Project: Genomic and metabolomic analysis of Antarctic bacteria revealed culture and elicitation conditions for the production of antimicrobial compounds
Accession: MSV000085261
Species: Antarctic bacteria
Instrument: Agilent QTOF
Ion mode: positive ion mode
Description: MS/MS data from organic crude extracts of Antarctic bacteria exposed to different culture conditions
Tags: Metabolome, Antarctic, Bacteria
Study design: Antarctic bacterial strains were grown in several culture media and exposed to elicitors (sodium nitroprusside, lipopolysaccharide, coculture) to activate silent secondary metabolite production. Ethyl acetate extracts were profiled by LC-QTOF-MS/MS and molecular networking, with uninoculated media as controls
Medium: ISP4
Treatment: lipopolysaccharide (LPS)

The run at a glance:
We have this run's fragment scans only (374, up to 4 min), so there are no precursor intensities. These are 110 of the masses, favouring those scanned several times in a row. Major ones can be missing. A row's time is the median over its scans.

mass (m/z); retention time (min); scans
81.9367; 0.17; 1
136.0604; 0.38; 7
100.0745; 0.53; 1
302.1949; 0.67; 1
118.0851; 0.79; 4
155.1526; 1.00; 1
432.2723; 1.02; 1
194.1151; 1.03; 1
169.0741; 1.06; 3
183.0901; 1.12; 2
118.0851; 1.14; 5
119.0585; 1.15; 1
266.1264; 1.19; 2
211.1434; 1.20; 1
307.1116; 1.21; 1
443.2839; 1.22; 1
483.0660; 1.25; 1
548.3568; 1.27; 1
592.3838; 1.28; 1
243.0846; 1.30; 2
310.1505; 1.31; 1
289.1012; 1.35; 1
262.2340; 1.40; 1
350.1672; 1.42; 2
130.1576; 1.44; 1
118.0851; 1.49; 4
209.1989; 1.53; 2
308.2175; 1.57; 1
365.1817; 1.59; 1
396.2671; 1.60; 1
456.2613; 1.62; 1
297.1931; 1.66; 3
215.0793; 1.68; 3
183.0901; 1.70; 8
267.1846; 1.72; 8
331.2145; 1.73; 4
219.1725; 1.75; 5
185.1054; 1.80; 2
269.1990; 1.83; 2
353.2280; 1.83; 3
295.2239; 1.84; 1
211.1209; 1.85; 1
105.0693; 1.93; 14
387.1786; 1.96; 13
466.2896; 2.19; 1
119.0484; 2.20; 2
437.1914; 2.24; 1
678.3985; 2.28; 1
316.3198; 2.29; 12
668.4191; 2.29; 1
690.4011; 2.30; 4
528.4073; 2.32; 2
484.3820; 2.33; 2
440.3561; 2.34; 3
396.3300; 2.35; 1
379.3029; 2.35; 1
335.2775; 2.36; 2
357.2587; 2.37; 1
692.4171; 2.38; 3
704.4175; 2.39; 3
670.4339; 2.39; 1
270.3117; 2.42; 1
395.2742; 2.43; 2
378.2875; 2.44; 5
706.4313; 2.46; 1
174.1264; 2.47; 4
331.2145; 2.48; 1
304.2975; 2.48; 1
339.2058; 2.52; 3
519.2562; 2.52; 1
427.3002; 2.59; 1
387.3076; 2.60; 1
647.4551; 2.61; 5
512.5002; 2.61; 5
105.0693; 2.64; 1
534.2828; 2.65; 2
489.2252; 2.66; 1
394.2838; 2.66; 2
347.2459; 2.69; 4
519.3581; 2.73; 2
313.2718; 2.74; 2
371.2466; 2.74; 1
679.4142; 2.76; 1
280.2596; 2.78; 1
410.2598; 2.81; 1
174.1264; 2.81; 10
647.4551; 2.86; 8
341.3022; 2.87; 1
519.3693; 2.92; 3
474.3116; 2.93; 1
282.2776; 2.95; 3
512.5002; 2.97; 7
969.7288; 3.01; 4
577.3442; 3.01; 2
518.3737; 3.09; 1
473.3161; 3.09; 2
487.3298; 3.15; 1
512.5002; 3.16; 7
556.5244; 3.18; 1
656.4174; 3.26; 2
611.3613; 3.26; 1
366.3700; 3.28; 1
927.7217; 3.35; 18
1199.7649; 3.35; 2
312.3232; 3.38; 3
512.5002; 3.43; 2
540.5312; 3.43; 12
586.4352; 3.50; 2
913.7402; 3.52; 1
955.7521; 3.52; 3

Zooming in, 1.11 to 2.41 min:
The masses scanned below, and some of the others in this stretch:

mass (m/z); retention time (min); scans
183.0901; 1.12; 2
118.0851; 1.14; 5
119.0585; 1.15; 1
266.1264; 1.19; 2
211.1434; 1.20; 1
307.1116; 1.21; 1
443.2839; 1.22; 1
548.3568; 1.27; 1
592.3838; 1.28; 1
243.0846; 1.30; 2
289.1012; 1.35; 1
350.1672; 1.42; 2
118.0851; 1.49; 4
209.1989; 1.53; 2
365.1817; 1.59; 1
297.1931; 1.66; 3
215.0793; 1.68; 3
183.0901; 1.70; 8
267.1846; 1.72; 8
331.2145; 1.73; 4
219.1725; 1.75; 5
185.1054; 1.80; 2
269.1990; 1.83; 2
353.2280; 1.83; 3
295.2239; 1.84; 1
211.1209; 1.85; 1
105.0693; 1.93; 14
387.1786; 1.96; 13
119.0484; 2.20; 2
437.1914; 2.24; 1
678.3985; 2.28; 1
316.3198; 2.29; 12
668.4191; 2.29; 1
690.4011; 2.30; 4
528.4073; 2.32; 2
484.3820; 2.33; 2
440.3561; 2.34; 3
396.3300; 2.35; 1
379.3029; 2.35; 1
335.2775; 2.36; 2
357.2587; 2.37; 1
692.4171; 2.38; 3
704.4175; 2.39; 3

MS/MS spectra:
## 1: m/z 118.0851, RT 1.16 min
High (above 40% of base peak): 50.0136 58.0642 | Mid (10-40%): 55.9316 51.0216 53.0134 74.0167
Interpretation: Tentative composition C5H12NO2+.
Assigned peaks: 58.0642 C3H8N+; 51.0216 C4H3+

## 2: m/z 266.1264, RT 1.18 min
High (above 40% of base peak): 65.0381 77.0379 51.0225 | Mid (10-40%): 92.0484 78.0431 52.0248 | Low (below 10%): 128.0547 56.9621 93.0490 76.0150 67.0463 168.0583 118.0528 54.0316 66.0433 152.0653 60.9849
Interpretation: C16H16N3O+; most likely C16H15N3O as [M+H]+. No structure assigned.
Assigned peaks: 92.0484 C6H6N+; 77.0379 C6H5+; 65.0381 C5H5+; 51.0225 C4H3+

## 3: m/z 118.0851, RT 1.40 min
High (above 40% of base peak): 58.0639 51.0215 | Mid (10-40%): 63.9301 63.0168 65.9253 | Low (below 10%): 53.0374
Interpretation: Ion formula C5H12NO2+; adduct and structure open. This scan alone may not settle the call.
Assigned peaks: 58.0639 C3H8N+; 53.0374 C4H5+; 51.0215 C4H3+

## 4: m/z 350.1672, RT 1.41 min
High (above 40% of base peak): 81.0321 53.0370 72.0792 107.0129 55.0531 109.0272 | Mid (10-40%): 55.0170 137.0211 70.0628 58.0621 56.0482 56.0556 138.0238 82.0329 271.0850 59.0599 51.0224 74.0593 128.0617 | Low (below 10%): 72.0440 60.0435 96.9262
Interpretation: By mass alone: 74.0593 C3H8NO+, 72.0792 C4H10N+, 72.0440 C3H6NO+, 60.0435 C2H6NO+, 59.0599 C2H7N2+, 56.0482 C3H6N+, 55.0531 C4H7+, 55.0170 C3H3O+. Formula: undetermined. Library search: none.

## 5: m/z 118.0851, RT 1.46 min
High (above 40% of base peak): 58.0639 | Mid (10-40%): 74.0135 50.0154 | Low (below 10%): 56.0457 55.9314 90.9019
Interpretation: Tentative composition C5H12NO2+. Class: Carboxylic acids and derivatives.
Assigned peaks: 58.0639 C3H8N+

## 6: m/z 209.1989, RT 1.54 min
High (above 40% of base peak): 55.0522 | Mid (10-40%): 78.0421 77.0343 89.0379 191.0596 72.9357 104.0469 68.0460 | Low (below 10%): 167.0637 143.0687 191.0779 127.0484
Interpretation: Ion formula C13H25N2+; adduct and structure open. This scan alone may not settle the call. Much of the strong signal is not assigned to this ion.

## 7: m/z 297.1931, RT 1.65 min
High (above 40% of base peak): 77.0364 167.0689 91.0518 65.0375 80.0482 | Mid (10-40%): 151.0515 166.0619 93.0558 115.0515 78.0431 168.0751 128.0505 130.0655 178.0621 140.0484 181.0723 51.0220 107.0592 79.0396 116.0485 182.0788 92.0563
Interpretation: Tentative composition C19H25N2O+. This scan alone may not settle the call. Much of the strong signal is not assigned to this ion.

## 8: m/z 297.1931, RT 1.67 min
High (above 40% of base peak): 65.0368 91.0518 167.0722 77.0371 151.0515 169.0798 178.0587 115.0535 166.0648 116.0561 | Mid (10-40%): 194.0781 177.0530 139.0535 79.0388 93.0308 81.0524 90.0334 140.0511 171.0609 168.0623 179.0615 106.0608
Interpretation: Tentative composition C19H25N2O+. This scan alone may not settle the call. Much of the strong signal is not assigned to this ion.

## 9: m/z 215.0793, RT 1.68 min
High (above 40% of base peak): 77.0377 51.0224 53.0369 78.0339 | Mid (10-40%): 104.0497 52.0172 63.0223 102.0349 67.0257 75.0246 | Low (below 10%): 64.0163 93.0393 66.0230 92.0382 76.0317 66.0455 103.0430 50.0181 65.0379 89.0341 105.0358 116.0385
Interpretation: Tentative composition C12H11N2O2+.
Assigned peaks: 104.0497 C7H6N+; 102.0349 C7H4N+; 78.0339 C5H4N+; 77.0377 C6H5+; 65.0379 C5H5+; 64.0163 C4H2N+; 63.0223 C5H3+; 53.0369 C4H5+; 52.0172 C3H2N+; 51.0224 C4H3+

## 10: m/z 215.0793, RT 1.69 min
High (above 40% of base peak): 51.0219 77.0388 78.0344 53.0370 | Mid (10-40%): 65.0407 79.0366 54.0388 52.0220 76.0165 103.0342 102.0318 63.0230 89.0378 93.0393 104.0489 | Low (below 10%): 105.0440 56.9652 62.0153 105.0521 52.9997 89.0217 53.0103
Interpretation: Tentative composition C12H11N2O2+.
Assigned peaks: 105.0440 C6H5N2+; 104.0489 C7H6N+; 89.0378 C7H5+; 78.0344 C5H4N+; 77.0388 C6H5+; 63.0230 C5H3+; 53.0370 C4H5+; 51.0219 C4H3+

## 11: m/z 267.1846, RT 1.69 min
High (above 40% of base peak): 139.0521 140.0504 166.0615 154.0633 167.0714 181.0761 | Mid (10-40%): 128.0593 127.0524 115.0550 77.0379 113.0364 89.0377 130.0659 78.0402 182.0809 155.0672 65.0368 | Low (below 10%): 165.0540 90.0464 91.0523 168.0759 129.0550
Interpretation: Probably not a sample metabolite as such: calcium adduct ion, CaC14H29NO+.

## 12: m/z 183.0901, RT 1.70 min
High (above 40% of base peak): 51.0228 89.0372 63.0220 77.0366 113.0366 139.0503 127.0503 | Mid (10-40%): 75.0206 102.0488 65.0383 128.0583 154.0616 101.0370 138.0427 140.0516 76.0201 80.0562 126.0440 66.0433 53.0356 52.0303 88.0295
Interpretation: Ion formula C12H11N2+; adduct and structure open. This scan alone may not settle the call. Much of the strong signal is not assigned to this ion.

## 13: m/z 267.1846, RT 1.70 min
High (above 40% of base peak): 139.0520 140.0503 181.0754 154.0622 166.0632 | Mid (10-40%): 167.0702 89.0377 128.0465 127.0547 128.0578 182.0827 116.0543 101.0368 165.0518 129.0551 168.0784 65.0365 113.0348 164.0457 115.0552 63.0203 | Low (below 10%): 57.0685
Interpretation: Probably not a sample metabolite as such: calcium adduct ion, CaC14H29NO+.

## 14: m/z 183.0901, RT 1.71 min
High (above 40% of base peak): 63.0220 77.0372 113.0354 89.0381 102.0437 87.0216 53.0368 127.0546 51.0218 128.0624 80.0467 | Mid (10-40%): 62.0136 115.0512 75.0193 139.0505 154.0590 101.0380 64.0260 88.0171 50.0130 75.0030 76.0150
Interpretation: C12H11N2+; most likely C12H10N2 as [M+H]+. No structure assigned.

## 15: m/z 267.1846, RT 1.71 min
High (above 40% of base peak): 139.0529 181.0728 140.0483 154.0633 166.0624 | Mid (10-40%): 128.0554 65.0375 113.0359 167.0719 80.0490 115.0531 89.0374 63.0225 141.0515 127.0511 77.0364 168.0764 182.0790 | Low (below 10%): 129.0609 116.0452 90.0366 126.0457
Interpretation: Probably not a sample metabolite as such: calcium adduct ion, CaC14H29NO+.

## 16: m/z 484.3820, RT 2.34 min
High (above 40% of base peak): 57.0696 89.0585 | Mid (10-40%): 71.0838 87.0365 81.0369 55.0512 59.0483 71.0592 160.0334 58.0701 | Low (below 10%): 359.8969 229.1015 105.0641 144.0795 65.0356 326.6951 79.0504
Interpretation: C24H54NO8+; most likely C24H50O8 as [M+NH4]+. No structure assigned. Class: Organooxygen compounds. This scan alone may not settle the call.
Assigned peaks: 89.0585 C4H9O2+; 71.0838 C5H11+; 59.0483 C3H7O+; 57.0696 C4H9+
Structure candidates for C24H50O8 [M+NH4]+, most likely first: CCCCCCCCCCOCCOCCOCCOCCOCCOCCOCCO 39%; something else 61%

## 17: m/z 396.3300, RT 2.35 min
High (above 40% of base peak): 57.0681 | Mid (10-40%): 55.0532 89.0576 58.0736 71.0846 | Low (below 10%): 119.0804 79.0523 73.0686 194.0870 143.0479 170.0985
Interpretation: Tentative composition C20H46NO6+.
Assigned peaks: 79.0523 C6H7+; 71.0846 C5H11+; 57.0681 C4H9+; 55.0532 C4H7+
Structure candidates for C20H42O6 [M+NH4]+, most likely first: 2-[2-[2-[2-(2-decoxyethoxy)ethoxy]ethoxy]ethoxy]ethanol, CCCCCCCCCCOCCOCCOCCOCCOCCO 16%; CCCCC(CC)CCCOCCOCCOCCOCCOCCO 6%; CCCCCCC(C)CCOCCOCCOCCOCCOCCO 4%; something else 74%

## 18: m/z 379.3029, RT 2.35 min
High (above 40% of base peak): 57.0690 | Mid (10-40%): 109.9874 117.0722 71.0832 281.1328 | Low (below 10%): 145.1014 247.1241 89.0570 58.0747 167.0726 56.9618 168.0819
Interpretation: Tentative composition C20H43O6+. This ion alone may not settle the call.
Assigned peaks: 145.1014 C11H13+; 57.0690 C4H9+

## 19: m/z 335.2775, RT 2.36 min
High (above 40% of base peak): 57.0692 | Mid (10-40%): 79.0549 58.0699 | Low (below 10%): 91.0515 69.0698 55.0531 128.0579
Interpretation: C18H39O5+; most likely C18H38O5 as [M+H]+. No structure assigned. This scan alone may not settle the call.
Assigned peaks: 79.0549 C6H7+; 69.0698 C5H9+; 57.0692 C4H9+; 55.0531 C4H7+
Structure candidates for C18H38O5 [M+H]+, most likely first: 2-[2-[2-(2-decoxyethoxy)ethoxy]ethoxy]ethanol, CCCCCCCCCCOCCOCCOCCOCCO 42%; 2-[2-[2-[2-(3-methylnonoxy)ethoxy]ethoxy]ethoxy]ethanol, CCCCCCC(C)CCOCCOCCOCCOCCO 5%; something else 53%

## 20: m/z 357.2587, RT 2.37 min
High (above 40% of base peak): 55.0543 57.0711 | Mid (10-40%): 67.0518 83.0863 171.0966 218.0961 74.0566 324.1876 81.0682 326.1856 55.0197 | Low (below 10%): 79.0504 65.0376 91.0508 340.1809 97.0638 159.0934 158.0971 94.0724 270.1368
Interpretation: Appears at about the same time as scan 19, and together they fit one molecule, C18H38O5, as [M+H]+ there and [M+Na]+ here. Without that clue: Ion formula C20H37O5+; adduct and structure open. This scan alone may not settle the call.
Assigned peaks: 97.0638 C6H9O+; 83.0863 C6H11+; 81.0682 C6H9+; 65.0376 C5H5+; 57.0711 C4H9+; 55.0543 C4H7+
Structure candidates for C20H36O5 [M+H]+, most likely first: 13,14-dihydro Prostaglandin E1, CCCCCC(O)CCC1C(O)CC(=O)C1CCCCCCC(=O)O 13%; something else 87%

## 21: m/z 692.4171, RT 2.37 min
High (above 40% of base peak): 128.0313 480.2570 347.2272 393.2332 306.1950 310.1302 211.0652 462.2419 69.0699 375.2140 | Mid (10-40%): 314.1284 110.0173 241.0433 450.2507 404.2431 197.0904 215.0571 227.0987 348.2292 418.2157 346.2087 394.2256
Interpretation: C33H59N5NaO9+; most likely C33H59N5O9 as [M+Na]+. No structure assigned. This scan alone may not settle the call.
Assigned peaks: 211.0652 C4H11N4O6+; 128.0313 C3H7NNaO3+; 69.0699 C5H9+
Structure candidates for C33H59N5O9 [M+Na]+, most likely first: Stephensiolide I, CCCCCCCCCCCC(=O)NC1C(=O)NC(CO)C(=O)NC(CO)C(=O)NC(C(C)C)C(=O)NC(C(C)CC)C(=O)OC1C 11%; something else 89%

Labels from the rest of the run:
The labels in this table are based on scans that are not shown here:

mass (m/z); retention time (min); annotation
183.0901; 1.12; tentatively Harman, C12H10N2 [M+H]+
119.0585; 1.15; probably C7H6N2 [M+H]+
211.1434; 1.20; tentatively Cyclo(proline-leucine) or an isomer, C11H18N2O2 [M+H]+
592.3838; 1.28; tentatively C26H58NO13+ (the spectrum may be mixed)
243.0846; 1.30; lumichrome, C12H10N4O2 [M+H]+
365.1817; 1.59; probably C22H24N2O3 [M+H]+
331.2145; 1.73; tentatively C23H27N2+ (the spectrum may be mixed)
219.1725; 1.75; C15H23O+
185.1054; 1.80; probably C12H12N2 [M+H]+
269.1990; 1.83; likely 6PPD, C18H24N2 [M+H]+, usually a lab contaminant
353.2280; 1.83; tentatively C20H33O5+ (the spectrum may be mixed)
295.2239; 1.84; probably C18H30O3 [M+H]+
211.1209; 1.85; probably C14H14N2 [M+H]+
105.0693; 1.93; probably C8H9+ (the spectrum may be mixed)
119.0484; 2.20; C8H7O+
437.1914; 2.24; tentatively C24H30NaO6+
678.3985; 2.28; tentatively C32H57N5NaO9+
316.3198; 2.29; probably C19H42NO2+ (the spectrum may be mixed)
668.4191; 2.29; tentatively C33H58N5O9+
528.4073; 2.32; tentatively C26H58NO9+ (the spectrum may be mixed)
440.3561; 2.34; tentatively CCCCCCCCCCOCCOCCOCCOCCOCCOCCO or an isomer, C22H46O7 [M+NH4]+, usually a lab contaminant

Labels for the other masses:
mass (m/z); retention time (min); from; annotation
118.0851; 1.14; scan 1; tentatively C5H12NO2+
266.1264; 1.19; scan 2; probably C16H15N3O [M+H]+
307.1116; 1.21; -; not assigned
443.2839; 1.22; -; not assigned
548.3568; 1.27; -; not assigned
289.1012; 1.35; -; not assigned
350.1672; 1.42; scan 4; not assigned
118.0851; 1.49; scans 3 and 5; probably C5H12NO2+
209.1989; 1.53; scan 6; probably C13H25N2+ (the spectrum may be mixed)
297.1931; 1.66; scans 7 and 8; tentatively C19H25N2O+ (the spectrum may be mixed)
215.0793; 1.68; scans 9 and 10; tentatively C12H11N2O2+
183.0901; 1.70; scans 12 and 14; probably C12H10N2 [M+H]+
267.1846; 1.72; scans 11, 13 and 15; probably a calcium adduct ion
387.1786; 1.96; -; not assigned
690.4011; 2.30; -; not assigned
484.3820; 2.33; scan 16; probably C24H50O8 [M+NH4]+
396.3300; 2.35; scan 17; tentatively C20H46NO6+
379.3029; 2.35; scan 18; tentatively C20H43O6+
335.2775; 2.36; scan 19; probably C18H38O5 [M+H]+
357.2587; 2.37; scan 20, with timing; probably C20H37O5+, though it may just be [M+Na]+ of the molecule that gives 335.2775 (C18H38O5)
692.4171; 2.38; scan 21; probably C33H59N5O9 [M+Na]+
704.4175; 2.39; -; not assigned